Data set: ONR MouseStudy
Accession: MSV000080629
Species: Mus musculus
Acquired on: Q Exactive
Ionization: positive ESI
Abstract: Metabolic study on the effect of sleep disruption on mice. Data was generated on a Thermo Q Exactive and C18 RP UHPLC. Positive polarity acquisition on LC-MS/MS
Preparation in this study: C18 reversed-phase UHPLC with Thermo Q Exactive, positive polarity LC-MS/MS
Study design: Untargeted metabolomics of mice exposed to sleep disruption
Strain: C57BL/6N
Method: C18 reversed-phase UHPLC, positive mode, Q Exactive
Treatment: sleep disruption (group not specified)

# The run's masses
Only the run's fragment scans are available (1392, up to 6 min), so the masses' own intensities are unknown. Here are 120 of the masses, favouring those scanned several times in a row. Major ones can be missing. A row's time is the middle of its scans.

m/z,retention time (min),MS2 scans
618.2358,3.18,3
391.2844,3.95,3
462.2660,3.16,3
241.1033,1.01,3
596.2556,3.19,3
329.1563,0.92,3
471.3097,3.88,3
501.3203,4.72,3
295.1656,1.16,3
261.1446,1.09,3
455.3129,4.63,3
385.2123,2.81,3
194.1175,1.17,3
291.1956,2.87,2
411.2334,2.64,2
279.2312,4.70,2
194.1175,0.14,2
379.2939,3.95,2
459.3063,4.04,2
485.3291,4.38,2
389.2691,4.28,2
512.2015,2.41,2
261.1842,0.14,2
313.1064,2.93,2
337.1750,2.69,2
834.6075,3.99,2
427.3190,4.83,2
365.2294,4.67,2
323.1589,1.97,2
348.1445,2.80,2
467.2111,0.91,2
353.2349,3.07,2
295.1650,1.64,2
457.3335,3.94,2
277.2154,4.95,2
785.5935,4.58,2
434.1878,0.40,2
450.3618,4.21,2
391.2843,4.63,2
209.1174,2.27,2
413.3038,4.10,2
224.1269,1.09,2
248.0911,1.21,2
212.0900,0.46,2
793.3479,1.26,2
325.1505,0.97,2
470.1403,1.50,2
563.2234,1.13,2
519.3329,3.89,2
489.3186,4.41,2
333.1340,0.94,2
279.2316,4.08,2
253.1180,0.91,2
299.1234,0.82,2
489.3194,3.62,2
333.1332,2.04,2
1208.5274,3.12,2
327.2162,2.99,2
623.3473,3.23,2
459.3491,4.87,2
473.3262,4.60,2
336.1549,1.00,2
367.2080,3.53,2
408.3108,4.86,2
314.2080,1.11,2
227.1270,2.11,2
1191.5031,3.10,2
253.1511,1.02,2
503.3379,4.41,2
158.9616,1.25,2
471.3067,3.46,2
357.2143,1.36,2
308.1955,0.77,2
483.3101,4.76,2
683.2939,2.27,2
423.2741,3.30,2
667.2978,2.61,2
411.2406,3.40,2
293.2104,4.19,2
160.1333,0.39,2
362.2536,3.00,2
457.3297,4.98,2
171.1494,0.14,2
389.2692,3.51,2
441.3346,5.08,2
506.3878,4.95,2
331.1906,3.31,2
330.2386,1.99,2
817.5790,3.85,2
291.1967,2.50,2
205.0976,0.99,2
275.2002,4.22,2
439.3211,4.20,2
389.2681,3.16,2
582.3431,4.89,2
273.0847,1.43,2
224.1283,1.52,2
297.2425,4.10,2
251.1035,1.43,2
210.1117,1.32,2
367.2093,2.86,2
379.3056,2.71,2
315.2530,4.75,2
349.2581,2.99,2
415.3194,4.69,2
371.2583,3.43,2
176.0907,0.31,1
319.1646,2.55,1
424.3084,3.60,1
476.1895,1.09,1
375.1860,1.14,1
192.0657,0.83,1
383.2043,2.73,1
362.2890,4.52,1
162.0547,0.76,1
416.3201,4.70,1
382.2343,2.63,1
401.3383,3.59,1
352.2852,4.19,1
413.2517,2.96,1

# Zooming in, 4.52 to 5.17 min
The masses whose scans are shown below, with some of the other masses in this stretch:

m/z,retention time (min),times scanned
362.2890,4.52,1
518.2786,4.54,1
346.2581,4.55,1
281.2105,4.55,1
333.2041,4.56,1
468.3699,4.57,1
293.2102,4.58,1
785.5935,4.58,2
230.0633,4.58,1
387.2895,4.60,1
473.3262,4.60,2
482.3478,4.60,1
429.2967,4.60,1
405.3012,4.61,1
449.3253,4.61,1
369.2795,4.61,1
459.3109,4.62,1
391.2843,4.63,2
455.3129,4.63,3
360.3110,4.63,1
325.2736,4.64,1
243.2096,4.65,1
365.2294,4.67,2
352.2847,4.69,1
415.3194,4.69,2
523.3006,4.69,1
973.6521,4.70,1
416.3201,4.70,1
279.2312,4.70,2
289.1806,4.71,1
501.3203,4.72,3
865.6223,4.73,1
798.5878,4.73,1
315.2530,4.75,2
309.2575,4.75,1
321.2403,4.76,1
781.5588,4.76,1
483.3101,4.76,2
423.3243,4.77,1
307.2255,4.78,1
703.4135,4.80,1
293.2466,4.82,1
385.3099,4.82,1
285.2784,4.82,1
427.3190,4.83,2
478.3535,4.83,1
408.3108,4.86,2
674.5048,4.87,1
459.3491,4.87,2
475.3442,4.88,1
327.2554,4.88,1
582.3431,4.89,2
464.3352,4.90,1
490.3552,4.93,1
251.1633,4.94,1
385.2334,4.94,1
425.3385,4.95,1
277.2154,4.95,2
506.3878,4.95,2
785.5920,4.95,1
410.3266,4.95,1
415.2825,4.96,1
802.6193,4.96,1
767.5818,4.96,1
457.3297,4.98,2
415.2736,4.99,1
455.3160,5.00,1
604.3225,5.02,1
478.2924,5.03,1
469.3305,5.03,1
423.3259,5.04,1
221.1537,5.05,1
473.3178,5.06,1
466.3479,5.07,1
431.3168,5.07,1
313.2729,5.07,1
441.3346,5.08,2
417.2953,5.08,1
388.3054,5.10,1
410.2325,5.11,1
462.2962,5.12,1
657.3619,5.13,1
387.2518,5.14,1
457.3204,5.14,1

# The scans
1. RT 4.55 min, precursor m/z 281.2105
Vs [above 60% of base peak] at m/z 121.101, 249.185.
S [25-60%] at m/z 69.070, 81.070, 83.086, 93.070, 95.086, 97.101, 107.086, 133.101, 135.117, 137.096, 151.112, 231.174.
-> Fragments: 249.185 C16H25O2+, 95.086 C7H11+, 83.086 C6H11+, 81.070 C6H9+. The ion is C17H29O3+. Confidence 1.00.

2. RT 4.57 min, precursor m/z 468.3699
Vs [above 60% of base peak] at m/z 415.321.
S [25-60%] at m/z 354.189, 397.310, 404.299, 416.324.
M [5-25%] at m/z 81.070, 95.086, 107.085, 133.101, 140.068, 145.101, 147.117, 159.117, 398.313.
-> Assigned ions: 415.321 C27H43O3+, 397.310 C27H41O2+, 159.117 C12H15+, 107.085 C8H11+, 95.086 C7H11+, 81.070 C6H9+. The ion is C27H50NO5+. Confidence 1.00.

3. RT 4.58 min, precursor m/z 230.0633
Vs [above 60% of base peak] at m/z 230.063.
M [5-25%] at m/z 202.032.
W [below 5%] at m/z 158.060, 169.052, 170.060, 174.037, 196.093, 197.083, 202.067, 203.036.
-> Peaks explained: 202.032 C11H8NOS+, 158.060 C10H8NO+. C13H12NOS+; most likely C13H11NOS as [M+H]+. No structure assigned. Confidence 0.91.
Candidates for C13H11NOS [M+H]+, with the chance of each:
  CCN1C(=O)c2cccc3c(S)ccc1c23 (in silico) 13%
  none of these 87%

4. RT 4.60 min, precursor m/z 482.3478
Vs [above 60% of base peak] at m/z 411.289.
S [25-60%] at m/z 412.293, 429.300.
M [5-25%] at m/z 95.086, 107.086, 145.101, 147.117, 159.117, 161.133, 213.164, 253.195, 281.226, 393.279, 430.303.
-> Assigned product ions: 429.300 C27H41O4+, 411.289 C27H39O3+, 253.195 C19H25+, 213.164 C16H21+, 159.117 C12H15+, 107.086 C8H11+. C27H48NO6+; most likely C27H44O6 as [M+NH4]+. No structure assigned. Confidence 0.99.

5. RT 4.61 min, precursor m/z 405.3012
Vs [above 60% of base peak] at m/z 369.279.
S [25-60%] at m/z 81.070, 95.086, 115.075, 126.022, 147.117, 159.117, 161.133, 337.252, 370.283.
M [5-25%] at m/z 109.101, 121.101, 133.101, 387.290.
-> Fragment formulas: 369.279 C25H37O2+, 161.133 C12H17+, 159.117 C12H15+. The ion is C25H41O4+. Confidence 1.00. Class: Steroids and steroid derivatives.

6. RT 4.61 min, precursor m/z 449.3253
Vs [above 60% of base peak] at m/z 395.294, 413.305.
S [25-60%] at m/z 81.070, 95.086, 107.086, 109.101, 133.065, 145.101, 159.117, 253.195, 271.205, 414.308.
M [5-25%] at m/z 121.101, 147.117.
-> Fragment formulas: 413.305 C27H41O3+, 395.294 C27H39O2+, 271.205 C19H27O+. Level 3: related to the [M+H-H2O]+ ion of 3a,4b,7a-trihydroxy-5b-cholanoic acid, CC(CCC(=O)O)C1CCC2C3C(O)CC4C(O)C(O)CCC4(C)C3CCC12C, with +C3H6O (+58.0419 Da). 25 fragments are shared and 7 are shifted. That gives C27H45O5+. The link is tentative.

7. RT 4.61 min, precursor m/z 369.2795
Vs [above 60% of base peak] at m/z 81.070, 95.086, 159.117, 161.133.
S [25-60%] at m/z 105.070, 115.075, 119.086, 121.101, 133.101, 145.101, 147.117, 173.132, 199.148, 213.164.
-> The ion is C25H37O2+. Confidence 1.00.

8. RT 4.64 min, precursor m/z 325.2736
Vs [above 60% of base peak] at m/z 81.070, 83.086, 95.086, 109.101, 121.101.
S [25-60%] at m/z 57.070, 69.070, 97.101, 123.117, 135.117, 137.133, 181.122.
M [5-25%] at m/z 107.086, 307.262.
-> Peaks explained: 109.101 C8H13+, 95.086 C7H11+. The ion is C20H37O3+. Confidence 1.00.

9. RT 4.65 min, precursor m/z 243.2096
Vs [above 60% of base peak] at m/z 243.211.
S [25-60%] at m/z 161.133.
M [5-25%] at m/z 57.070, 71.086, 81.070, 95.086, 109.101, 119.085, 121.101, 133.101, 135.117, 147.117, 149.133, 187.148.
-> Neutral losses: C4H8 to 187.148. Ion formula probably C18H27+. Possibly formed in the source. Confidence 0.85.

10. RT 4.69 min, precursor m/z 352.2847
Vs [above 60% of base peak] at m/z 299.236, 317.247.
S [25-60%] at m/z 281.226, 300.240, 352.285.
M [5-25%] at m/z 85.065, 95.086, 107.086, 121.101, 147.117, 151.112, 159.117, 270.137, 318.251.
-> Assigned product ions: 317.247 C21H33O2+, 299.236 C21H31O+. C21H38NO3+; most likely C21H34O3 as [M+NH4]+. No structure assigned. Confidence 0.91.
Candidates for C21H34O3 [M+NH4]+, with the chance of each:
  5alpha-pregnan-3alpha,11beta-diol-20-one, CC(=O)C1CCC2C3CCC4CC(O)CCC4(C)C3C(O)CC12C 14%
  CC(=O)C1CCC2C3CC(O)C4CC(O)CCC4(C)C3CCC12C 10%
  3alpha,12alpha-Dihydroxy-5beta-pregnan-20-one, CC(=O)C1CCC2C3CCC4CC(O)CCC4(C)C3CC(O)C12C 4%
  CC(=O)C1(O)CCC2C3CCC4CC(O)CCC4(C)C3CCC21C 4%
  none of these 68%

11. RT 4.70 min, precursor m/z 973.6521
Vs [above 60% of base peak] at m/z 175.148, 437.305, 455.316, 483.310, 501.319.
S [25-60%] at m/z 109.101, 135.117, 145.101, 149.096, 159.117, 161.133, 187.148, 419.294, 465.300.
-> Low-mass fragments fit 161.133 C12H17+, 159.117 C12H15+, 135.117 C10H15+, 109.101 C8H13+. No formula scored well. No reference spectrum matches.

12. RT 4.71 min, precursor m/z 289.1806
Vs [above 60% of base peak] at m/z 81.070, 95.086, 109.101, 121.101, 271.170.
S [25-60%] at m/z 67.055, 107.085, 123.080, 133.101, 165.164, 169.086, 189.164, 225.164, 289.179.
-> Peaks explained: 271.170 C18H23O2+, 109.101 C8H13+, 95.086 C7H11+, 81.070 C6H9+. Formula only (level 4): ion C18H25O3+; adduct uncertain.

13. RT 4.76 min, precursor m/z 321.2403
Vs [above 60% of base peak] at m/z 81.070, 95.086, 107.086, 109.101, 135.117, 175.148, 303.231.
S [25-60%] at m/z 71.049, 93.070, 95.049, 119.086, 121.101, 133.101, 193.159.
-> Fragments: 135.117 C10H15+, 109.101 C8H13+, 107.086 C8H11+, 81.070 C6H9+. C20H33O3+; most likely C20H32O3 as [M+H]+. No structure assigned. Confidence 0.77.

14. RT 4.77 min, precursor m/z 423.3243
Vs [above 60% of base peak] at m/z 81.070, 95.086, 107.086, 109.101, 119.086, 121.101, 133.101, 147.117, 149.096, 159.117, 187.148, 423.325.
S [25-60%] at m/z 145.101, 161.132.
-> Fragment formulas: 159.117 C12H15+, 149.096 C10H13O+, 109.101 C8H13+, 107.086 C8H11+, 95.086 C7H11+, 81.070 C6H9+. The ion is C29H43O2+. Confidence 0.92.

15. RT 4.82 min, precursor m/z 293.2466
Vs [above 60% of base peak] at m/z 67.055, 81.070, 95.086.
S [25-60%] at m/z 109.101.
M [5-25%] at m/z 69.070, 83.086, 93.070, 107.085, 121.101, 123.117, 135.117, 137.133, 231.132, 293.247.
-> The ion is C19H33O2+. Confidence 1.00.

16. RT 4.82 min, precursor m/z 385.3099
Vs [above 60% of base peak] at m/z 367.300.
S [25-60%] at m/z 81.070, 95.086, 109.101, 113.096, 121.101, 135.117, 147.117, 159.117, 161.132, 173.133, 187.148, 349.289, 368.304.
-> Fragment formulas: 367.300 C26H39O+, 349.289 C26H37+, 187.148 C14H19+, 161.132 C12H17+, 159.117 C12H15+, 113.096 C7H13O+. The ion is C26H41O2+. Confidence 0.99. Class: Steroids and steroid derivatives.

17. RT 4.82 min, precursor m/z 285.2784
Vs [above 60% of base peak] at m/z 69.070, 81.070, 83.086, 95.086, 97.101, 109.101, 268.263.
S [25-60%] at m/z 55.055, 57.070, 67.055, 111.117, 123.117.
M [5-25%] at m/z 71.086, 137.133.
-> Fragments: 95.086 C7H11+, 81.070 C6H9+. The ion is C18H37O2+. Confidence 1.00.

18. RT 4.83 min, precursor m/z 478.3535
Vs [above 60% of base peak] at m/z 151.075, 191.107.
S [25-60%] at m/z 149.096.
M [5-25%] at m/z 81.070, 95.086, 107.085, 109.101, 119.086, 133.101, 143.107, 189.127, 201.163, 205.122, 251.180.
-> C28H48NO5+; most likely C28H44O5 as [M+NH4]+. No structure assigned. Confidence 0.99. Class: Prenol lipids.

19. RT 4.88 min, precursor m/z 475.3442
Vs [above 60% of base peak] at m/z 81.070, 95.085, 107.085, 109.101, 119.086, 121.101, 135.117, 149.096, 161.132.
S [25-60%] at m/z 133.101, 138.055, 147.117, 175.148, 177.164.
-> Fragment formulas: 149.096 C10H13O+, 109.101 C8H13+, 95.085 C7H11+, 81.070 C6H9+. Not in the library, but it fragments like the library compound (CC(C(O)C=CC(C)(C)O)C1CCC2(C)C3C(=O)C=C4C(CCC(O)C4(C)C)C3(C)CCC12C) offset by +1.9793 = +O -CH2. 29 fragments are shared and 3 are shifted. That gives C29H46O5 ([M+H]+). The formula is firmer than the structure.

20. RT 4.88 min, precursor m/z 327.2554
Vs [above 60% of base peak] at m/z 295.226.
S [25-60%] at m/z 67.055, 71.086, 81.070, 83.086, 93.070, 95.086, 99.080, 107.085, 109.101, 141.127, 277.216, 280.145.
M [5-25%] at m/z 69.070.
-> Assigned ions: 295.226 C18H31O3+, 277.216 C18H29O2+, 141.127 C9H17O+, 81.070 C6H9+. C19H35O4+; most likely C19H34O4 as [M+H]+. No structure assigned. Confidence 0.98. Class: Fatty Acyls.

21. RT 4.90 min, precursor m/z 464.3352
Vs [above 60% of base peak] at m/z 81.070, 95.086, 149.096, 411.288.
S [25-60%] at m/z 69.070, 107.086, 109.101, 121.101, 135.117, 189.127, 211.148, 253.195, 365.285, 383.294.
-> Fragment formulas: 411.288 C27H39O3+, 149.096 C10H13O+, 95.086 C7H11+. Ion formula probably C27H46NO5+. Confidence 0.80.

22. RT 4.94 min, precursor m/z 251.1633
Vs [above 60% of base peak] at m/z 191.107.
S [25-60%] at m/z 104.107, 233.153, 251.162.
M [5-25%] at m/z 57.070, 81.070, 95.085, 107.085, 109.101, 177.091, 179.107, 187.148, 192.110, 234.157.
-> Neutral losses: H2O to 233.153. Low-mass fragments fit 109.101 C8H13+, 104.107 C5H14NO+, 95.085 C7H11+, 81.070 C6H9+, 57.070 C4H9+. No formula scored well. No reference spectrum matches.

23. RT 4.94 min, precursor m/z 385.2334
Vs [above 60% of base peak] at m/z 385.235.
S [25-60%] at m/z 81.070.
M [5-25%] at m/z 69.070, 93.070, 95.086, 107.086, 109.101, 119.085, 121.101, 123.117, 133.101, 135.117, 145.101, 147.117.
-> Low-mass fragments fit 135.117 C10H15+, 123.117 C9H15+, 109.101 C8H13+, 95.086 C7H11+, 81.070 C6H9+. Formula candidates: C19H33N2O6+ 0.37. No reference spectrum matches.

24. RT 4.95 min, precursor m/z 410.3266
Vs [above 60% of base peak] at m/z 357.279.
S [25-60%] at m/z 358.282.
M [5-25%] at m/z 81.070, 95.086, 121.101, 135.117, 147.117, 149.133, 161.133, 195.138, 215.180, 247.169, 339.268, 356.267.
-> Fragment formulas: 357.279 C24H37O2+, 339.268 C24H35O+, 215.180 C16H23+, 135.117 C10H15+, 95.086 C7H11+, 81.070 C6H9+. Level 2: Deoxycholic acid | C24H40O4 | [M+NH4]+ | C1CC2C(CC(O)C3(C)C(C(C)CCC(=O)O)CCC23)C2(C)CCC(O)CC12 Ambiguous: ChenoDeoxyCholic acid (CC(CCC(=O)O)C1CCC2C3C(O)CC4CC(O)CCC4(C)C3CCC12C) fits too.

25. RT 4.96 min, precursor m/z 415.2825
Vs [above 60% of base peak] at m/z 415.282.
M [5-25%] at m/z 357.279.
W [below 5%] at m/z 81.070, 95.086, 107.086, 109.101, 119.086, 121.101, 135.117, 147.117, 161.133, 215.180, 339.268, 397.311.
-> Elutes with scan 24, and together they fit one molecule, C24H40O4, as [M+NH4]+ there and [M+Na]+ here. That would make the ion C24H40NaO4+.

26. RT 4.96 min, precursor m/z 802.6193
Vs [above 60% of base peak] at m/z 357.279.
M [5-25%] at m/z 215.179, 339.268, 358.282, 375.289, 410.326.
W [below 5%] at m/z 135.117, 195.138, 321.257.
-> Elutes with scan 24, and the two masses fit one molecule, C24H40O4, as [M+NH4]+ there and [2M+NH4]+ here. So this ion is probably C48H84NO8+.

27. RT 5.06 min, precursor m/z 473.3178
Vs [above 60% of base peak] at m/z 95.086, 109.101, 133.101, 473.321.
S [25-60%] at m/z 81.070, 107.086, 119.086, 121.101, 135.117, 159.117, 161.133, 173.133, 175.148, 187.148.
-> Low-mass fragments fit 173.133 C13H17+, 159.117 C12H15+, 109.101 C8H13+, 107.086 C8H11+, 95.086 C7H11+. Formula candidates: C29H46O3P+ 0.11. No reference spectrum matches.

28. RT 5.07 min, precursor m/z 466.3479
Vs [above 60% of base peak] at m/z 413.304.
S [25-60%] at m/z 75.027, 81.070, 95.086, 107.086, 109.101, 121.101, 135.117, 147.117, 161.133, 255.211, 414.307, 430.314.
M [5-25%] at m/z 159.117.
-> Assigned product ions: 413.304 C27H41O3+, 255.211 C19H27+, 135.117 C10H15+, 109.101 C8H13+, 95.086 C7H11+, 81.070 C6H9+. C27H48NO5+; most likely C27H44O5 as [M+NH4]+. No structure assigned. Confidence 0.87.

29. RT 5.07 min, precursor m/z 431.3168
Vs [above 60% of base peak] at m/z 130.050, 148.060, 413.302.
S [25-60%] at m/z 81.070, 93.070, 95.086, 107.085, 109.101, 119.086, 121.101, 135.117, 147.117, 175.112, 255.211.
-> The ion is C27H43O4+. This scan alone may not settle the call. Confidence 0.96.

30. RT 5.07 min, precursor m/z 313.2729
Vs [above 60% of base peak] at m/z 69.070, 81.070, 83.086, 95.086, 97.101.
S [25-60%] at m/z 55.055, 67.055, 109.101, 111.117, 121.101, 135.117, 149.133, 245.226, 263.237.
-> Assigned ions: 97.101 C7H13+, 83.086 C6H11+, 69.070 C5H9+. The ion is C19H37O3+. Confidence 1.00.

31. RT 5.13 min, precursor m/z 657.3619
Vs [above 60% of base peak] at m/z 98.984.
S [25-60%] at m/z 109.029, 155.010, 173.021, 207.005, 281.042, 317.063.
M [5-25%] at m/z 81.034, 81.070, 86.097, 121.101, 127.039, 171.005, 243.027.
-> Low-mass fragments fit 86.097 C5H12N+, 81.070 C6H9+. No formula scored well. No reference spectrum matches.

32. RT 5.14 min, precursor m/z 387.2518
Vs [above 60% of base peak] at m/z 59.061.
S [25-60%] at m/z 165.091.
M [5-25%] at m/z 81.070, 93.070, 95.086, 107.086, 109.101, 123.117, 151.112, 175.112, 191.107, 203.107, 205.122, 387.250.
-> Fragments: 165.091 C10H13O2+, 123.117 C9H15+, 109.101 C8H13+, 95.086 C7H11+. C24H35O4+; most likely C24H34O4 as [M+H]+. No structure assigned. Some main peaks are unassigned, so the spectrum may be mixed.

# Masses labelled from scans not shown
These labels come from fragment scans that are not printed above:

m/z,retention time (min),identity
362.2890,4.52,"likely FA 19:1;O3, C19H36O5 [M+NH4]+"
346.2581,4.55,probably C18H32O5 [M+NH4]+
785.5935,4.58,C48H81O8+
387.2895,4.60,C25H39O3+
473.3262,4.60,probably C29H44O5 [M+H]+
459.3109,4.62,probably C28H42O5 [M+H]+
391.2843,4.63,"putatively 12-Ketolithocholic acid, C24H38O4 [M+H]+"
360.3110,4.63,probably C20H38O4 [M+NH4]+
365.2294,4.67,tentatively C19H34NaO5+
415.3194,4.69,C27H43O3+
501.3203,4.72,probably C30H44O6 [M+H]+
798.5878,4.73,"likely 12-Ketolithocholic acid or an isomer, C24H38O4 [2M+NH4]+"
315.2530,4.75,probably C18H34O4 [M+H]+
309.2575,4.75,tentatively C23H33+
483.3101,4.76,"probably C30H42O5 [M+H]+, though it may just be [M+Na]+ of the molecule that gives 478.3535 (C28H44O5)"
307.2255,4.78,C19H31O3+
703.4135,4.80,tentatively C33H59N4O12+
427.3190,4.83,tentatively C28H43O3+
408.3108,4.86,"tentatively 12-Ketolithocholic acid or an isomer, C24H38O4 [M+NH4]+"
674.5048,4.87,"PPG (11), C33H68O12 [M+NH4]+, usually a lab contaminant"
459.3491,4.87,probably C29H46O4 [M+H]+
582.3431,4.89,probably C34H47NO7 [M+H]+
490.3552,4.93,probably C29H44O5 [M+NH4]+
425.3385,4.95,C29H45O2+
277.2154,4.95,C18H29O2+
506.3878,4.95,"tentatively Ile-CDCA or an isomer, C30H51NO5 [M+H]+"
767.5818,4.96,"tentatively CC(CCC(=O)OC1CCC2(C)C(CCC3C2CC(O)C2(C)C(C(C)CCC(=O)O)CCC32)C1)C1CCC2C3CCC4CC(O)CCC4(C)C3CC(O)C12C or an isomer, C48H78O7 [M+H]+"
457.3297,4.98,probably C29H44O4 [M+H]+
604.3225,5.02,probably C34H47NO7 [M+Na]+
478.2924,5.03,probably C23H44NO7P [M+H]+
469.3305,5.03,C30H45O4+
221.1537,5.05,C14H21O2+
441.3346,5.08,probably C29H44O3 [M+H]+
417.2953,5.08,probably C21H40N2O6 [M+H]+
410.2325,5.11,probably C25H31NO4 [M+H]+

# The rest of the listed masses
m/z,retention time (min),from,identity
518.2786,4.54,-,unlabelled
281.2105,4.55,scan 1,C17H29O3+
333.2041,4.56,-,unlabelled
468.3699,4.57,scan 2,C27H50NO5+
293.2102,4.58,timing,probably [M+H-2H2O]+ of the molecule that gives 346.2581 (C18H32O5)
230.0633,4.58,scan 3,probably C13H11NOS [M+H]+
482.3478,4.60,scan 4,probably C27H44O6 [M+NH4]+
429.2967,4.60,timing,probably [M+H-2H2O]+ of the molecule that gives 482.3478 (C27H44O6)
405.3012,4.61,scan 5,C25H41O4+
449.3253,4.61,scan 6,C27H45O5+
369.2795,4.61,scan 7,C25H37O2+
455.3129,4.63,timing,probably [M+H-H2O]+ of the molecule that gives 473.3262 (C29H44O5)
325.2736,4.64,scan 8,C20H37O3+
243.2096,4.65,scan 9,tentatively C18H27+
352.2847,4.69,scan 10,probably C21H34O3 [M+NH4]+
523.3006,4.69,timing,probably [M+Na]+ of the molecule that gives 501.3203 (C30H44O6)
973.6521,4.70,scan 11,unlabelled
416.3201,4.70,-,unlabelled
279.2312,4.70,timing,probably [M+H-2H2O]+ of the molecule that gives 315.2530 (C18H34O4)
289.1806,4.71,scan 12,C18H25O3+
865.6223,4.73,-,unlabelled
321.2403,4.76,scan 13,probably C20H32O3 [M+H]+
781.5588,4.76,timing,probably [2M+H]+ of the molecule that gives 798.5878 (likely 12-Ketolithocholic acid or an isomer)
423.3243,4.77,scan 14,C29H43O2+
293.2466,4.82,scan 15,C19H33O2+
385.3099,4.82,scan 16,C26H41O2+
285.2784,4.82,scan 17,C18H37O2+
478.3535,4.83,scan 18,probably C28H44O5 [M+NH4]+
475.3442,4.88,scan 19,probably C29H46O5 [M+H]+
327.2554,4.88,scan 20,probably C19H34O4 [M+H]+
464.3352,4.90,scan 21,tentatively C27H46NO5+
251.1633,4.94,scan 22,unlabelled
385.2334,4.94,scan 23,unlabelled
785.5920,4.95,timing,probably [2M+H]+ of the molecule that gives 410.3266 (putatively Deoxycholic acid or an isomer)
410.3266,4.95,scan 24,"putatively Deoxycholic acid or an isomer, C24H40O4 [M+NH4]+"
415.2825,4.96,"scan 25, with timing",probably [M+Na]+ of the molecule that gives 410.3266 (putatively Deoxycholic acid or an isomer)
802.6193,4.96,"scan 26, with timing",probably [2M+NH4]+ of the molecule that gives 410.3266 (putatively Deoxycholic acid or an isomer)
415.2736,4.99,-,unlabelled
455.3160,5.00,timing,probably [M+H-H2O]+ of the molecule that gives 490.3552 (C29H44O5)
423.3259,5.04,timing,probably [M+H-H2O]+ of the molecule that gives 441.3346 (C29H44O3)
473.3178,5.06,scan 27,unlabelled
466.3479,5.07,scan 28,probably C27H44O5 [M+NH4]+
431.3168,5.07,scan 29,probably C27H43O4+
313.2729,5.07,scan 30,C19H37O3+
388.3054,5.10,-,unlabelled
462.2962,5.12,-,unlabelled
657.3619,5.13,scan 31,unlabelled
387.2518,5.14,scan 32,probably C24H34O4 [M+H]+ (the spectrum may be mixed)
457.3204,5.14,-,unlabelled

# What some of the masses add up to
- At 4.55 min, 2 masses probably come from one molecule, C18H32O5: 346.2581 [M+NH4]+ and 293.2102 [M+H-2H2O]+.
- At 4.60 min, 2 masses probably come from one molecule, C29H44O5: 473.3262 [M+H]+ and 455.3129 [M+H-H2O]+.
- At 4.60 min, 2 masses probably come from one molecule, C27H44O6: 482.3478 [M+NH4]+ and 429.2967 [M+H-2H2O]+.
- At 4.72 min, 2 masses probably come from one molecule, C30H44O6: 501.3203 [M+H]+ and 523.3006 [M+Na]+.
- At 4.73 min, 2 masses probably come from one molecule, likely 12-Ketolithocholic acid or an isomer (C24H38O4): 798.5878 [2M+NH4]+ and 781.5588 [2M+H]+.
- At 4.75 min, 2 masses probably come from one molecule, C18H34O4: 315.2530 [M+H]+ and 279.2312 [M+H-2H2O]+.
- At 4.93 min, 2 masses probably come from one molecule, C29H44O5: 490.3552 [M+NH4]+ and 455.3160 [M+H-H2O]+.
- At 4.95 min, 4 masses probably come from one molecule, putatively Deoxycholic acid or an isomer (C24H40O4): 410.3266 [M+NH4]+, 415.2825 [M+Na]+, 785.5920 [2M+H]+ and 802.6193 [2M+NH4]+.
- At 5.08 min, 2 masses probably come from one molecule, C29H44O3: 441.3346 [M+H]+ and 423.3259 [M+H-H2O]+.